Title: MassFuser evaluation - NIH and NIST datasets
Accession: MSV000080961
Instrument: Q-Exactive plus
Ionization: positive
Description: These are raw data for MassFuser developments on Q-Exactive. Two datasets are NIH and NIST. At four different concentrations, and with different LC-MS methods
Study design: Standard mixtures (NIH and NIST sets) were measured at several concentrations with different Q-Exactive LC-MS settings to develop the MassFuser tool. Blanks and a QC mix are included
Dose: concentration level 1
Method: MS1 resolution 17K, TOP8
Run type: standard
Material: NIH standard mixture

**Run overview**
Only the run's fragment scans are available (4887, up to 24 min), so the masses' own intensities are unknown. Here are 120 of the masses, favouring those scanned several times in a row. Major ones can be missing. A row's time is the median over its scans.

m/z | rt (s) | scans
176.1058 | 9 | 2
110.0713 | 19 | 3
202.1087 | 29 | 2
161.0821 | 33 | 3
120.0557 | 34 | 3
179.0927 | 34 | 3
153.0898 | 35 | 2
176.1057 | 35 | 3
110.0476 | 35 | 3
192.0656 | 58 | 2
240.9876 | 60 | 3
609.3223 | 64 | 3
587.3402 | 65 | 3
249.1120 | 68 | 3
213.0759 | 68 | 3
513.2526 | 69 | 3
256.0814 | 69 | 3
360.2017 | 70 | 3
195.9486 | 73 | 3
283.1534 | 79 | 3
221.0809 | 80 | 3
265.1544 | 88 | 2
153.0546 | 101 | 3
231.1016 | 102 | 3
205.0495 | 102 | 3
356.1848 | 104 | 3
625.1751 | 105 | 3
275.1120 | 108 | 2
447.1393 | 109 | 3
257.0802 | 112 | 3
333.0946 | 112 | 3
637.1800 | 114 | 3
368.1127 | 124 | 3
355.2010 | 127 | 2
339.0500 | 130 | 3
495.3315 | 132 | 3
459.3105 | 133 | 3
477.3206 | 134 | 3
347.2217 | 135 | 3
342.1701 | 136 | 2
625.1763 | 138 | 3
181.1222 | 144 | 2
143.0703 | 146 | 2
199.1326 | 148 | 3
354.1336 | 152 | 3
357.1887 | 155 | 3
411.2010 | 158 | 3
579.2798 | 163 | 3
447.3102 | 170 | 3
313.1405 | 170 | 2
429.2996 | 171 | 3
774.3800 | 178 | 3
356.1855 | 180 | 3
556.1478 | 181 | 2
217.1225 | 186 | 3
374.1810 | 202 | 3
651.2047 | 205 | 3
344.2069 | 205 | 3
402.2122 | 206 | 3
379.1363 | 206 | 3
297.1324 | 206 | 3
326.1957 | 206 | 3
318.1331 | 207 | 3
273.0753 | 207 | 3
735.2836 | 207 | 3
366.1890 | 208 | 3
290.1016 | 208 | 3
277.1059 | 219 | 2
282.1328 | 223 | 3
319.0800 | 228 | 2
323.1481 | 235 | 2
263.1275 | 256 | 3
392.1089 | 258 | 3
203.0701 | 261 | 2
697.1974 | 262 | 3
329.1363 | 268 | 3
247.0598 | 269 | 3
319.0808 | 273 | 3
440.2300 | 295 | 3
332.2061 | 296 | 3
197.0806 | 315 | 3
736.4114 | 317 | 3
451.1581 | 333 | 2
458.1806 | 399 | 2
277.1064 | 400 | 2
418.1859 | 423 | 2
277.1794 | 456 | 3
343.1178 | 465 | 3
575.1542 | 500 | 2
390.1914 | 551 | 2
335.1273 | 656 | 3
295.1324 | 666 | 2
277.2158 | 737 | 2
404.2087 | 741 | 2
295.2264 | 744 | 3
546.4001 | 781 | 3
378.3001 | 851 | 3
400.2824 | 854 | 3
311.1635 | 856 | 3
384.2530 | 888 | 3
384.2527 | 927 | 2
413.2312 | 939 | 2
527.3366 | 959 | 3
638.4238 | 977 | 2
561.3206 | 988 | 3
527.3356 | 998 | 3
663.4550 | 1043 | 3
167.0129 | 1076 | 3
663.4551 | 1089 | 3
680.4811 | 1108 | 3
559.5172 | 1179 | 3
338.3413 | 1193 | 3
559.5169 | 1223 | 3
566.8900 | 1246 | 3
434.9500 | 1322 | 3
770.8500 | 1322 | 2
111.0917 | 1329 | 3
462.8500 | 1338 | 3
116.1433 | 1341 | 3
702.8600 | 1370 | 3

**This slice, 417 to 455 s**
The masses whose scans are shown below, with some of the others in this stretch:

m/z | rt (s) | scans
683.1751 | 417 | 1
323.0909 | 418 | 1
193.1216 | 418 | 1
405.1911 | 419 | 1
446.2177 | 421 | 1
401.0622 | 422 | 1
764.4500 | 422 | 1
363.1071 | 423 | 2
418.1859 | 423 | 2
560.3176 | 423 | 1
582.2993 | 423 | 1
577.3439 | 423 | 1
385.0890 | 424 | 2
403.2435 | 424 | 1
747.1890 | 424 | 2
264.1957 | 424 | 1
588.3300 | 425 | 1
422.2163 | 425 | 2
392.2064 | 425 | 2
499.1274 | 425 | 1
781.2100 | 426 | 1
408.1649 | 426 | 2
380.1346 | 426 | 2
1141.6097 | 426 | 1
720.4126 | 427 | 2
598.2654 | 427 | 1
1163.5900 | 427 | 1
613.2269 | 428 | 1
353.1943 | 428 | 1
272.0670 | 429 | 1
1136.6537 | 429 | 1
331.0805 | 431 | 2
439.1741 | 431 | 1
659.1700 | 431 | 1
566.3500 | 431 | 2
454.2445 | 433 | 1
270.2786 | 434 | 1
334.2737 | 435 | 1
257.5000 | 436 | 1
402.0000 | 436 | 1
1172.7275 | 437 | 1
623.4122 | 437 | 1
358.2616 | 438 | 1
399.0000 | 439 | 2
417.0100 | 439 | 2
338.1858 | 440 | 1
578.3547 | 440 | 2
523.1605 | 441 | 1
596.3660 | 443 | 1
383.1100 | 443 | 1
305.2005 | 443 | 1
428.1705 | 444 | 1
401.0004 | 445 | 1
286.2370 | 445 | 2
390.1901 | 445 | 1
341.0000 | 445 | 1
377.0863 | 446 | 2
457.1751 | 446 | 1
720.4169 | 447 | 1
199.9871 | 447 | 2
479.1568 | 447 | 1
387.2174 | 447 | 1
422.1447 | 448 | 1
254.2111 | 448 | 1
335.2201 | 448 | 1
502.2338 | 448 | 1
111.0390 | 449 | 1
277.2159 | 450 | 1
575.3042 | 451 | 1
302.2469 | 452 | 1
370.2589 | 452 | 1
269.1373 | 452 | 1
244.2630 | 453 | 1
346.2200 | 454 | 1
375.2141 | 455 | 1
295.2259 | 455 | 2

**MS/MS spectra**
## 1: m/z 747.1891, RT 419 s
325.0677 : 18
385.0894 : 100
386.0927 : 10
Ion formula C36H36NaO16+; adduct and structure open. (p = 0.99).
Peak formulas, by exact mass: 325.0677: C16H14NaO6+; 385.0894: C18H18NaO8+

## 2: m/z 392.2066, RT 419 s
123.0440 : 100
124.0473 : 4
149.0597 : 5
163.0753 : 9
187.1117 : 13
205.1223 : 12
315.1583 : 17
Putatively 1,7-bis(3,4-dihydroxyphenyl)heptan-3-yl acetate (C21H26O6, [M+NH4]+): CC(=O)OC(CCCCc1ccc(O)c(O)c1)CCc1ccc(O)c(O)c1.
Peak formulas, by exact mass: 123.0440: C7H7O2+; 149.0597: C9H9O2+; 163.0753: C10H11O2+; 187.1117: C13H15O+; 205.1223: C13H17O2+; 315.1583: C19H23O4+ (loss of C2H7NO2)

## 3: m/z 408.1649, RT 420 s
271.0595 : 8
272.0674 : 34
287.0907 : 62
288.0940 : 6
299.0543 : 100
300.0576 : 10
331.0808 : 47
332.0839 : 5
Likely formula C20H22O8 ([M+NH4]+, ion C20H26NO8+). (p = 0.98). Likely class: Benzene and substituted derivatives.
Peak formulas, by exact mass: 272.0674: C15H12O5+•; 287.0907: C16H15O5+; 331.0808: C17H15O7+
Candidates for C20H22O8 [M+NH4]+, with the chance of each: CCCOC(=O)c1c(O)cc(C)cc1Oc1c(OC)cc(O)cc1C(=O)OC (in silico) 0.20; not listed 0.80

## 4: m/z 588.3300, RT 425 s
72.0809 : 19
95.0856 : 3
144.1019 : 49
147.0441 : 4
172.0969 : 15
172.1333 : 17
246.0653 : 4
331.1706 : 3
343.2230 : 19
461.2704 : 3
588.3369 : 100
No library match. Tentative formulas, best first: C34H47NNaO6+, score 0.09. Small ions: 95.0856 C7H11+, 72.0809 C4H10N+.

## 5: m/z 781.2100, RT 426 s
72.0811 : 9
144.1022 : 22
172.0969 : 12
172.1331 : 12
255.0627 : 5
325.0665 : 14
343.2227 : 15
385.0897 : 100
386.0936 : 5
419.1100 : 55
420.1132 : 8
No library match. No formula scored well. Small ions: 144.1022 C7H14NO2+, 72.0811 C4H10N+.

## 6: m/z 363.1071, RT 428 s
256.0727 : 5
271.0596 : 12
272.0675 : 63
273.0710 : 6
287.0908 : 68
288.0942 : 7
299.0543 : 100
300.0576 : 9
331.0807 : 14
[M+H]+ of methyl asterrate (C18H18O8); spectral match. c1(C)cc(O)c(C(=O)OC)c(Oc2c(OC)cc(O)cc2C(=O)OC)c1.
Peak formulas, by exact mass: 271.0596: C15H11O5+ (loss of C3H8O3); 272.0675: C15H12O5+•; 287.0908: C16H15O5+ (loss of C2H4O3); 299.0543: C16H11O6+; 331.0807: C17H15O7+ (loss of CH4O)

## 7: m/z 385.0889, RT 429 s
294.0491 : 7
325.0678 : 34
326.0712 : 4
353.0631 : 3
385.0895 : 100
Comes out with scan 6, and the two masses fit one molecule, C18H18O8, as [M+H]+ there and [M+Na]+ here. [M+Na]+ of methyl asterrate (C18H18O8); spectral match. COC(=O)c1cc(O)cc(OC)c1Oc1cc(C)cc(O)c1C(=O)OC.
Peak formulas, by exact mass: 294.0491: C15H11NaO5+•; 325.0678: C16H14NaO6+ (loss of C2H4O2); 353.0631: C17H14NaO7+ (loss of CH4O); 385.0895: C18H18NaO8+ precursor

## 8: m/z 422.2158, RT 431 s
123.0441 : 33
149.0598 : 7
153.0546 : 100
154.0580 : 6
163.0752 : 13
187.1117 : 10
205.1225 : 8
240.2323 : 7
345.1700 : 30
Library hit: [1-(3,4-dihydroxy-5-methoxyphenyl)-7-(3,4-dihydroxyphenyl)heptan-3-yl] acetate; C22H28O7; [M+NH4]+; COc1cc(CCC(CCCCc2ccc(O)c(O)c2)OC(C)=O)cc(O)c1O.
Peak formulas, by exact mass: 123.0441: C7H7O2+; 149.0598: C9H9O2+; 153.0546: C8H9O3+; 163.0752: C10H11O2+; 187.1117: C13H15O+; 205.1225: C13H17O2+; 345.1700: C20H25O5+ (loss of C2H7NO2)

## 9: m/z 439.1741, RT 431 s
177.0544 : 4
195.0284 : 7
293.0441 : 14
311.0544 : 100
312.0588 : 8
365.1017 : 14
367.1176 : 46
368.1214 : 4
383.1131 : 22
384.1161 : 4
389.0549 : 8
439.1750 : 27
Ion formula C25H27O7+; adduct and structure open. (p = 1.00).
Peak formulas, by exact mass: 177.0544: C10H9O3+; 195.0284: C9H7O5+; 293.0441: C17H9O5+; 311.0544: C17H11O6+; 365.1017: C21H17O6+ (loss of C4H10O); 367.1176: C21H19O6+ (loss of C4H8O); 383.1131: C21H19O7+ (loss of C4H8); 439.1750: C25H27O7+ precursor

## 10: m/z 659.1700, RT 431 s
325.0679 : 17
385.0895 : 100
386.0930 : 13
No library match. Tentative formulas, best first: C30H31N2O15+, score 0.08.

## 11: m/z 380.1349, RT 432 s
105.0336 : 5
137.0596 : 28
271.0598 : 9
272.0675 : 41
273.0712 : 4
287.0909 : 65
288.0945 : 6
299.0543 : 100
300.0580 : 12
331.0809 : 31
Comes out with scan 6, and the two masses fit one molecule, C18H18O8, as [M+H]+ there and [M+NH4]+ here. C18H18O8, [M+NH4]+: methyl asterrate or an isomer (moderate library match). COC(=O)c1cc(O)cc(OC)c1Oc1cc(C)cc(O)c1C(=O)OC.
Peak formulas, by exact mass: 271.0598: C15H11O5+; 272.0675: C15H12O5+•; 287.0909: C16H15O5+ (loss of C2H7NO3); 299.0543: C16H11O6+; 331.0809: C17H15O7+

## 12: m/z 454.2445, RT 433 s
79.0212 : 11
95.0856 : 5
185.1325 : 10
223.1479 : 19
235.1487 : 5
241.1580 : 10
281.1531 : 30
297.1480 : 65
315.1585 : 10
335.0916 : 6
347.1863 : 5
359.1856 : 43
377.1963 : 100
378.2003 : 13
Likely formula C23H32O8 ([M+NH4]+, ion C23H36NO8+). (p = 0.89).
Peak formulas, by exact mass: 95.0856: C7H11+; 185.1325: C14H17+; 223.1479: C17H19+; 235.1487: C18H19+; 241.1580: C17H21O+; 347.1863: C20H27O5+; 359.1856: C21H27O5+; 377.1963: C21H29O6+ (loss of C2H7NO2)

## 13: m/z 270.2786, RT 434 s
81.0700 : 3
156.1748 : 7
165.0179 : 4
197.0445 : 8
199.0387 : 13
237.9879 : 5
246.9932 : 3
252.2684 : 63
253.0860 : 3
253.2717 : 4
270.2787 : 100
Tentative composition C17H36NO+. This spectrum alone may not be enough to confirm it. (p = 0.55).
Peak formulas, by exact mass: 81.0700: C6H9+; 156.1748: C10H22N+; 252.2684: C17H34N+ (loss of H2O); 270.2787: C17H36NO+ precursor
Candidates for C17H35NO [M+H]+, with the chance of each: N-octylnonanamide, CCCCCCCCNC(=O)CCCCCCCC 0.07; N-(2-ethylhexyl)-3,5,5-trimethylhexanamide, CCCCC(CC)CNC(=O)CC(C)CC(C)(C)C 0.05; 7-methyl-N-octyloctanamide, CCCCCCCCNC(=O)CCCCCC(C)C 0.03; not listed 0.85

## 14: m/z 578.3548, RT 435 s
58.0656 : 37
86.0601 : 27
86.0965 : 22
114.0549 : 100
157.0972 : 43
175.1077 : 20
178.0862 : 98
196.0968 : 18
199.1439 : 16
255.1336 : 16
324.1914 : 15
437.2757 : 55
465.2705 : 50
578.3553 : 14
destruxin A, C29H47N5O7, [M+H]+, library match (level 2). SMILES C=CCC1OC(=O)CCNC(=O)C(C)N(C)C(=O)C(C(C)C)N(C)C(=O)C(C(C)CC)NC(=O)C2CCCN2C1=O Isomers are not excluded.
Peak formulas, by exact mass: 58.0656: C3H8N+; 86.0601: C4H8NO+; 86.0965: C5H12N+; 114.0549: C5H8NO2+; 157.0972: C7H13N2O2+; 175.1077: C7H15N2O3+; 178.0862: C10H12NO2+; 196.0968: C10H14NO3+; 199.1439: C10H19N2O2+; 255.1336: C12H19N2O4+; 324.1914: C16H26N3O4+; 437.2757: C22H37N4O5+; 465.2705: C23H37N4O6+; 578.3553: C29H48N5O7+ precursor

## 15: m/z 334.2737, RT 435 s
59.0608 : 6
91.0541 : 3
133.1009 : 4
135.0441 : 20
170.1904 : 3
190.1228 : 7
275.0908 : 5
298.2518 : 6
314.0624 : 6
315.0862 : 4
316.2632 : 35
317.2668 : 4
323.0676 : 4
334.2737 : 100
Ion formula C21H36NO2+; adduct and structure open. (p = 0.99).
Peak formulas, by exact mass: 91.0541: C7H7+; 133.1009: C10H13+; 135.0441: C8H7O2+; 170.1904: C11H24N+; 190.1228: C12H16NO+; 298.2518: C21H32N+ (loss of 2 H2O); 316.2632: C21H34NO+ (loss of H2O); 334.2737: C21H36NO2+ precursor

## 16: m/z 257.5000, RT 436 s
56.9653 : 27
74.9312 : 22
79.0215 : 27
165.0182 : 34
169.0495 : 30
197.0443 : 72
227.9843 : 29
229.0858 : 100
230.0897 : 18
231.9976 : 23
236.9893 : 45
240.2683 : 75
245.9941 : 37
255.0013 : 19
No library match. No formula scored well.

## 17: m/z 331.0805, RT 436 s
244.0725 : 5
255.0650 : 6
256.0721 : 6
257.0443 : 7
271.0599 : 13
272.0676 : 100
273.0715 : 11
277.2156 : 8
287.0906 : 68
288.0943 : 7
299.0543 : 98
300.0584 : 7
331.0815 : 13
Formula only (level 4): ion C17H15O7+; adduct uncertain.
Peak formulas, by exact mass: 255.0650: C15H11O4+ (loss of C2H4O3); 257.0443: C14H9O5+ (loss of C3H6O2); 271.0599: C15H11O5+ (loss of C2H4O2); 272.0676: C15H12O5+•; 287.0906: C16H15O5+ (loss of CO2); 299.0543: C16H11O6+ (loss of CH4O); 331.0815: C17H15O7+ precursor

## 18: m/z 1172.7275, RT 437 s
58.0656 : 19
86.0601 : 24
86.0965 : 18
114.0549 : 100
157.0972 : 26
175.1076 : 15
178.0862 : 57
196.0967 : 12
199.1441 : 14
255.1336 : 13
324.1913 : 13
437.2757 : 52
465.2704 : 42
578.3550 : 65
Elutes with scan 14, and the two masses fit one molecule, C29H47N5O7, as [M+H]+ there and [2M+NH4]+ here. The ion is then C58H98N11O14+.
Peak formulas, by exact mass: 58.0656: C3H8N+; 86.0601: C4H8NO+; 86.0965: C5H12N+; 114.0549: C5H8NO2+; 157.0972: C7H13N2O2+; 175.1076: C7H15N2O3+; 178.0862: C10H12NO2+; 196.0967: C10H14NO3+; 199.1441: C10H19N2O2+; 255.1336: C12H19N2O4+

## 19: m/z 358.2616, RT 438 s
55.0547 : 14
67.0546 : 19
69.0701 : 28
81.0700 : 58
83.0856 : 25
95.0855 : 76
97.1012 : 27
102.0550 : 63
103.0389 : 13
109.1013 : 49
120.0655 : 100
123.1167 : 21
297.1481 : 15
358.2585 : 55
Tentative composition C19H36NO5+. (p = 0.77).
Peak formulas, by exact mass: 55.0547: C4H7+; 67.0546: C5H7+; 69.0701: C5H9+; 81.0700: C6H9+; 83.0856: C6H11+; 95.0855: C7H11+; 97.1012: C7H13+; 102.0550: C4H8NO2+; 103.0389: C4H7O3+; 109.1013: C8H13+; 120.0655: C4H10NO3+; 123.1167: C9H15+; 358.2585: C19H36NO5+ precursor

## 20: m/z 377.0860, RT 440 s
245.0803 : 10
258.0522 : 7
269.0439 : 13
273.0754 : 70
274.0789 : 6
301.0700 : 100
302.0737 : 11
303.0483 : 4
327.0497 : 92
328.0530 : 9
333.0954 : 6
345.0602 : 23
Likely formula C18H16O9 ([M+H]+, ion C18H17O9+). (p = 0.99).
Peak formulas, by exact mass: 245.0803: C14H13O4+; 269.0439: C15H9O5+; 273.0754: C15H13O5+; 301.0700: C16H13O6+ (loss of C2H4O3); 303.0483: C15H11O7+ (loss of C3H6O2); 327.0497: C17H11O7+; 333.0954: C17H17O7+ (loss of CO2); 345.0602: C17H13O8+ (loss of CH4O)

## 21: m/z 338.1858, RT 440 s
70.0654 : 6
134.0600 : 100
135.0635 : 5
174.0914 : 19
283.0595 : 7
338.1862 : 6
Likely formula C20H23N3O2 ([M+H]+, ion C20H24N3O2+). (p = 0.95).
Peak formulas, by exact mass: 70.0654: C4H8N+; 134.0600: C8H8NO+; 174.0914: C11H12NO+; 338.1862: C20H24N3O2+ precursor

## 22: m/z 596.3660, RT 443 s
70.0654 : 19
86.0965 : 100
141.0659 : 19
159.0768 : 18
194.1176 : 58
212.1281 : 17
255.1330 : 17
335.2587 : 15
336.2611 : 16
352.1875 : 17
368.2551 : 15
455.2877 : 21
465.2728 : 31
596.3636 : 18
Likely formula C29H49N5O8 ([M+H]+, ion C29H50N5O8+). (p = 0.95).
Peak formulas, by exact mass: 70.0654: C4H8N+; 86.0965: C5H12N+; 141.0659: C6H9N2O2+; 159.0768: C6H11N2O3+; 194.1176: C11H16NO2+; 212.1281: C11H18NO3+; 255.1330: C12H19N2O4+; 335.2587: C21H35O3+; 336.2611: C14H34N5O4+; 352.1875: C17H26N3O5+; 368.2551: C19H34N3O4+; 455.2877: C22H39N4O6+; 596.3636: C29H50N5O8+ precursor
Candidates for C29H49N5O8 [M+H]+, with the chance of each: CCC(C)C1NC(=O)C2CCCN2C(=O)C(CC(C)C)OC(=O)CCNC(=O)C(CO)NC(=O)C(C(C)C)N(C)C1=O (in silico) 0.07; CCC(C)C1NC(=O)C2CCCN2C(=O)C(C(C)CC)OC(=O)CCNC(=O)C(CO)NC(=O)C(C(C)C)N(C)C1=O (in silico) 0.05; not listed 0.88

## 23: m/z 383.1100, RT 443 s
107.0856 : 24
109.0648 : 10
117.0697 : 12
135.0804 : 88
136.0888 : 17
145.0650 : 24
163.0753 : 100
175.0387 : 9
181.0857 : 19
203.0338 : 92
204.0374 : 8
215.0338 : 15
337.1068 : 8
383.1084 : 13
[M+H]+, C21H18O7, CC1=CC(CC2(C)OC2COc2c3occc3cc3ccc(=O)oc23)OC1=O, 9-[[3-methyl-3-[(4-methyl-5-oxo-2H-furan-2-yl)methyl]oxiran-2-yl]methoxy]furo[3,2-g]chromen-7-one [level 2].
Peak formulas, by exact mass: 107.0856: C8H11+; 109.0648: C7H9O+; 117.0697: C9H9+; 135.0804: C9H11O+; 136.0888: C9H12O+•; 145.0650: C10H9O+; 163.0753: C10H11O2+; 175.0387: C10H7O3+; 181.0857: C10H13O3+; 203.0338: C11H7O4+; 215.0338: C12H7O4+; 337.1068: C20H17O5+ (loss of CH2O2); 383.1084: C21H19O7+ precursor

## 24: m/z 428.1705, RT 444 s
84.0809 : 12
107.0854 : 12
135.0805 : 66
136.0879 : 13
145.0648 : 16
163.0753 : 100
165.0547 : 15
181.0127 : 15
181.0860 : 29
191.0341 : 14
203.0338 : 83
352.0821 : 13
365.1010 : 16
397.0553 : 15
Likely formula C23H22O7 ([M+NH4]+, ion C23H26NO7+). (p = 0.95).
Peak formulas, by exact mass: 107.0854: C8H11+; 135.0805: C9H11O+; 136.0879: C9H12O+•; 145.0648: C10H9O+; 163.0753: C10H11O2+; 165.0547: C9H9O3+; 181.0127: C8H5O5+; 181.0860: C10H13O3+; 191.0341: C10H7O4+; 203.0338: C11H7O4+; 365.1010: C21H17O6+

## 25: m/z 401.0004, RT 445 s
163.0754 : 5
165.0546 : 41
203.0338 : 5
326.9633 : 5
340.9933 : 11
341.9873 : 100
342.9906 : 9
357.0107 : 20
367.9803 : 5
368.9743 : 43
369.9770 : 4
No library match. No formula scored well. Neutral losses: CH4O to 368.9743, CO2 to 357.0107.

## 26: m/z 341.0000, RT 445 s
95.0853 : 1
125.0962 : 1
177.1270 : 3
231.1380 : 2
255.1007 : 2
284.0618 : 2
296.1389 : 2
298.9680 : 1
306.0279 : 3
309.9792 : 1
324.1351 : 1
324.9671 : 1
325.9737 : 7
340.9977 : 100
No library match. No formula scored well. Small ions: 125.0962 C8H13O+, 95.0853 C7H11+.

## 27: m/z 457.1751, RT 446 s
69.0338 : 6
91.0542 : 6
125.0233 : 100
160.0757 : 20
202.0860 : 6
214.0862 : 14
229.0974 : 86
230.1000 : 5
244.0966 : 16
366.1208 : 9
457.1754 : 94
Likely formula C27H24N2O5 ([M+H]+, ion C27H25N2O5+). (p = 0.94). Likely class: Kavalactones.
Peak formulas, by exact mass: 69.0338: C4H5O+; 91.0542: C7H7+; 125.0233: C6H5O3+; 160.0757: C10H10NO+; 202.0860: C12H12NO2+; 214.0862: C13H12NO2+; 229.0974: C13H13N2O2+; 244.0966: C14H14NO3+; 457.1754: C27H25N2O5+ precursor
Candidates for C27H24N2O5 [M+H]+, with the chance of each: Aspernigrin B, COc1cc(C(Cc2ccccc2)n2cc(C(N)=O)c(=O)cc2Cc2ccccc2)oc(=O)c1 0.70; not listed 0.30

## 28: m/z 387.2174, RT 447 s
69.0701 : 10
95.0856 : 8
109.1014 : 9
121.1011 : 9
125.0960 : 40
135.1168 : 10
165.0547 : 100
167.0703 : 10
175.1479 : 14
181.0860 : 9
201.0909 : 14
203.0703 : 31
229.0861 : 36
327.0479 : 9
Ion formula C23H31O5+; adduct and structure open. (p = 0.96).
Peak formulas, by exact mass: 69.0701: C5H9+; 95.0856: C7H11+; 109.1014: C8H13+; 121.1011: C9H13+; 125.0960: C8H13O+; 135.1168: C10H15+; 165.0547: C9H9O3+; 167.0703: C9H11O3+; 175.1479: C13H19+; 181.0860: C10H13O3+; 201.0909: C13H13O2+; 203.0703: C12H11O3+; 229.0861: C14H13O3+

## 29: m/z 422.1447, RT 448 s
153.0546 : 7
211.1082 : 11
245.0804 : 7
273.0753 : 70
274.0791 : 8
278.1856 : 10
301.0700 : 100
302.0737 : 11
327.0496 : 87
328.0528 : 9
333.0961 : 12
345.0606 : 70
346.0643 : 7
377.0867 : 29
Ion formula C20H24NO9+; adduct and structure open. (p = 0.99).
Peak formulas, by exact mass: 153.0546: C8H9O3+; 245.0804: C14H13O4+; 273.0753: C15H13O5+; 301.0700: C16H13O6+; 327.0496: C17H11O7+; 333.0961: C17H17O7+ (loss of C3H7NO2); 345.0606: C17H13O8+; 377.0867: C18H17O9+ (loss of C2H7N)

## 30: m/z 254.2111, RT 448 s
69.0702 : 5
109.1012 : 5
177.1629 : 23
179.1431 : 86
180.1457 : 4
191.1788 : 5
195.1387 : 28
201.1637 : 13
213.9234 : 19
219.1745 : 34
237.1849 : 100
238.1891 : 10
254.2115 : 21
Ion formula C15H28NO2+; adduct and structure open. (p = 1.00).
Peak formulas, by exact mass: 69.0702: C5H9+; 109.1012: C8H13+; 177.1629: C13H21+ (loss of C2H7NO2); 179.1431: C12H19O+ (loss of C3H9NO); 191.1788: C14H23+ (loss of CH5NO2); 195.1387: C12H19O2+ (loss of C3H9N); 201.1637: C15H21+ (loss of 2 H2O + NH3); 219.1745: C15H23O+ (loss of H2O + NH3); 237.1849: C15H25O2+ (loss of NH3); 254.2115: C15H28NO2+ precursor

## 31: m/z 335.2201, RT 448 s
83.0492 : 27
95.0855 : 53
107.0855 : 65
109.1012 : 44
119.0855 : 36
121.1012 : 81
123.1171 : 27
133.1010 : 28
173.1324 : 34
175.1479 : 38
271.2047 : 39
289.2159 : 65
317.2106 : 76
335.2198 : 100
Ion formula C20H31O4+; adduct and structure open. (p = 1.00).
Peak formulas, by exact mass: 83.0492: C5H7O+; 95.0855: C7H11+; 107.0855: C8H11+; 109.1012: C8H13+; 119.0855: C9H11+; 121.1012: C9H13+; 123.1171: C9H15+; 133.1010: C10H13+; 173.1324: C13H17+; 175.1479: C13H19+; 271.2047: C19H27O+ (loss of CH2O2 + H2O); 289.2159: C19H29O2+ (loss of CH2O2); 317.2106: C20H29O3+ (loss of H2O); 335.2198: C20H31O4+ precursor

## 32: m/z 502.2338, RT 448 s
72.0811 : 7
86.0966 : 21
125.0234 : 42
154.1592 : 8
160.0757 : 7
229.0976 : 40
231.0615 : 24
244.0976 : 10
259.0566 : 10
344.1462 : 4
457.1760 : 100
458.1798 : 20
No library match. No formula scored well. Neutral losses: C2H7N to 457.1760. Small ions: 154.1592 C10H20N+, 125.0234 C6H5O3+, 86.0966 C5H12N+, 72.0811 C4H10N+.

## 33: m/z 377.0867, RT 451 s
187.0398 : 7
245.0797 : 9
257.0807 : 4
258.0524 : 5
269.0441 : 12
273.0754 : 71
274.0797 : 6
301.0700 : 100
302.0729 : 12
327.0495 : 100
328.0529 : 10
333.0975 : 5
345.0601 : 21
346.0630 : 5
Ion formula C18H17O9+; adduct and structure open. (p = 0.99).
Peak formulas, by exact mass: 187.0398: C11H7O3+; 245.0797: C14H13O4+; 257.0807: C15H13O4+; 269.0441: C15H9O5+; 273.0754: C15H13O5+; 301.0700: C16H13O6+ (loss of C2H4O3); 327.0495: C17H11O7+; 333.0975: C17H17O7+ (loss of CO2); 345.0601: C17H13O8+ (loss of CH4O)

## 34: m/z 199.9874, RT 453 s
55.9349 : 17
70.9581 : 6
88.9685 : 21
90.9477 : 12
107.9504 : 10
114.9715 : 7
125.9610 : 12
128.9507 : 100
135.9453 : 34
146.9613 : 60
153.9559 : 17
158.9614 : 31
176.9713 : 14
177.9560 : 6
Reads as inorganic or metal-containing ion. (p = 0.80)

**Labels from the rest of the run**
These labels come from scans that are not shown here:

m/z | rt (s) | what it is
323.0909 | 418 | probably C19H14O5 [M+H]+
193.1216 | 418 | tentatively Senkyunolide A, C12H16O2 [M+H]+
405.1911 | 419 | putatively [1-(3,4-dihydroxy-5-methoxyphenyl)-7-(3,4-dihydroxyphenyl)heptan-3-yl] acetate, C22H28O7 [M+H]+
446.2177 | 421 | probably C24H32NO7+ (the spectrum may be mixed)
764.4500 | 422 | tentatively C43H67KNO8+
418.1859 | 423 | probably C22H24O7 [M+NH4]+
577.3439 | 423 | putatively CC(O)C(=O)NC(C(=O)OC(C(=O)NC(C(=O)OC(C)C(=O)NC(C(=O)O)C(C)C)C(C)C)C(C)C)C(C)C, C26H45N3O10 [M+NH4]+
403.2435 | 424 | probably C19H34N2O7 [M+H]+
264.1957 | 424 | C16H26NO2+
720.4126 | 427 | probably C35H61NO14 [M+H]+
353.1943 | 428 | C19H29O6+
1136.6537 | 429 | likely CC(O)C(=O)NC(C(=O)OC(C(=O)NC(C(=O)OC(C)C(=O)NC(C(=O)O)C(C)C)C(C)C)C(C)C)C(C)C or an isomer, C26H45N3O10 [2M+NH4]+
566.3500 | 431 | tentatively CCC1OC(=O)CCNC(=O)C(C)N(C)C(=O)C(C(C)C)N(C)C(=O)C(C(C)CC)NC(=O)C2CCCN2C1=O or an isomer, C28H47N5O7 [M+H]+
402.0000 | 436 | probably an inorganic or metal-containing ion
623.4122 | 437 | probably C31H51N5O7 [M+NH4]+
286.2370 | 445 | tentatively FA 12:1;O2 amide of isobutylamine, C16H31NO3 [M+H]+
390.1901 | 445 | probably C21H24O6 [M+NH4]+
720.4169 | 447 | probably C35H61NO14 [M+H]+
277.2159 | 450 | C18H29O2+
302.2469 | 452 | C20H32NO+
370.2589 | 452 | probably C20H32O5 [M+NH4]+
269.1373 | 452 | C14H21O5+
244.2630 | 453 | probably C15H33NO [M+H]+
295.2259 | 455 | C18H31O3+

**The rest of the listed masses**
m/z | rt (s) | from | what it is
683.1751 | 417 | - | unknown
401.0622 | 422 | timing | probably [M+K]+ of the molecule that gives 363.1071 (putatively methyl asterrate)
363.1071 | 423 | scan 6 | putatively methyl asterrate, C18H18O8 [M+H]+
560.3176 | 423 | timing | probably [M+H]+ of the molecule that gives 577.3439 (C26H45N3O10)
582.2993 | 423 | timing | probably [M+Na]+ of the molecule that gives 577.3439 (C26H45N3O10)
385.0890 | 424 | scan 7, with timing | probably [M+Na]+ of the molecule that gives 363.1071 (putatively methyl asterrate)
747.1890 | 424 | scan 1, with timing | probably [2M+Na]+ of the molecule that gives 363.1071 (putatively methyl asterrate)
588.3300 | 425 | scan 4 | unknown
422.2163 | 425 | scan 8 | putatively [1-(3,4-dihydroxy-5-methoxyphenyl)-7-(3,4-dihydroxyphenyl)heptan-3-yl] acetate, C22H28O7 [M+NH4]+
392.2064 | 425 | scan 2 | putatively 1,7-bis(3,4-dihydroxyphenyl)heptan-3-yl acetate, C21H26O6 [M+NH4]+
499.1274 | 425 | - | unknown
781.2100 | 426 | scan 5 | unknown
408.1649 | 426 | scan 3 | probably C20H22O8 [M+NH4]+
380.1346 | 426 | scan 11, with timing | probably [M+NH4]+ of the molecule that gives 363.1071 (putatively methyl asterrate)
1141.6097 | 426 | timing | probably [2M+Na]+ of the molecule that gives 577.3439 (C26H45N3O10)
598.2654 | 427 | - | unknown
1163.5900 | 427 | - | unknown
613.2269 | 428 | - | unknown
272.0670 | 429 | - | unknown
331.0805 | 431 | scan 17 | C17H15O7+
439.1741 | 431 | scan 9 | C25H27O7+
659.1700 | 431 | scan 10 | unknown
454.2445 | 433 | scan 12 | probably C23H32O8 [M+NH4]+
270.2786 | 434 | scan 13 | tentatively C17H36NO+
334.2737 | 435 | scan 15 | C21H36NO2+
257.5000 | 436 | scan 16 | unknown
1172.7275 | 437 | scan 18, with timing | probably [2M+NH4]+ of the molecule that gives 578.3547 (putatively destruxin A or an isomer)
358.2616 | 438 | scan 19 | tentatively C19H36NO5+
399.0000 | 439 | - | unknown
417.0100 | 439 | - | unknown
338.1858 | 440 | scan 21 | probably C20H23N3O2 [M+H]+
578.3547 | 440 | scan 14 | putatively destruxin A or an isomer, C29H47N5O7 [M+H]+
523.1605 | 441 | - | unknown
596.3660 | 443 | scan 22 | probably C29H49N5O8 [M+H]+
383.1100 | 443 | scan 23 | putatively 9-[[3-methyl-3-[(4-methyl-5-oxo-2H-furan-2-yl)methyl]oxiran-2-yl]methoxy]furo[3,2-g]chromen-7-one, C21H18O7 [M+H]+
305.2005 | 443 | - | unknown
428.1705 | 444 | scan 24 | probably C23H22O7 [M+NH4]+
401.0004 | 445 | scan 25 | unknown
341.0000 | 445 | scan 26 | unknown
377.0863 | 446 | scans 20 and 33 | probably C18H16O9 [M+H]+
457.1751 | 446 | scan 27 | probably C27H24N2O5 [M+H]+
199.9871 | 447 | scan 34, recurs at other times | probably an inorganic or metal-containing ion (perhaps background, or a peak's tail)
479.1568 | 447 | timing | probably [M+Na]+ of the molecule that gives 457.1751 (C27H24N2O5)
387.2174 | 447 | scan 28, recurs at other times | C23H31O5+ (perhaps background, or a peak's tail)
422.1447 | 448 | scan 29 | C20H24NO9+
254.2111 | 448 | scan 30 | C15H28NO2+
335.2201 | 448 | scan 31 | C20H31O4+
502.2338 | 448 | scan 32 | unknown
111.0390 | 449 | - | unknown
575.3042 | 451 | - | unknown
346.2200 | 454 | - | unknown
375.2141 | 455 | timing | probably [M+Na]+ of the molecule that gives 370.2589 (C20H32O5)

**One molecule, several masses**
- At 423 s, 5 masses probably come from one molecule, putatively methyl asterrate (C18H18O8): 363.1071 [M+H]+, 385.0890 [M+Na]+, 380.1346 [M+NH4]+, 401.0622 [M+K]+ and 747.1890 [2M+Na]+.
- At 423 s, 4 masses probably come from one molecule, putatively CC(O)C(=O)NC(C(=O)OC(C(=O)NC(C(=O)OC(C)C(=O)NC(C(=O)O)C(C)C)C(C)C)C(C)C)C(C)C (C26H45N3O10): 577.3439 [M+NH4]+, 560.3176 [M+H]+, 582.2993 [M+Na]+ and 1141.6097 [2M+Na]+.
- At 440 s, 2 masses probably come from one molecule, putatively destruxin A or an isomer (C29H47N5O7): 578.3547 [M+H]+ and 1172.7275 [2M+NH4]+.
- At 446 s, 2 masses probably come from one molecule, C27H24N2O5: 457.1751 [M+H]+ and 479.1568 [M+Na]+.
- At 452 s, 2 masses probably come from one molecule, C20H32O5: 370.2589 [M+NH4]+ and 375.2141 [M+Na]+.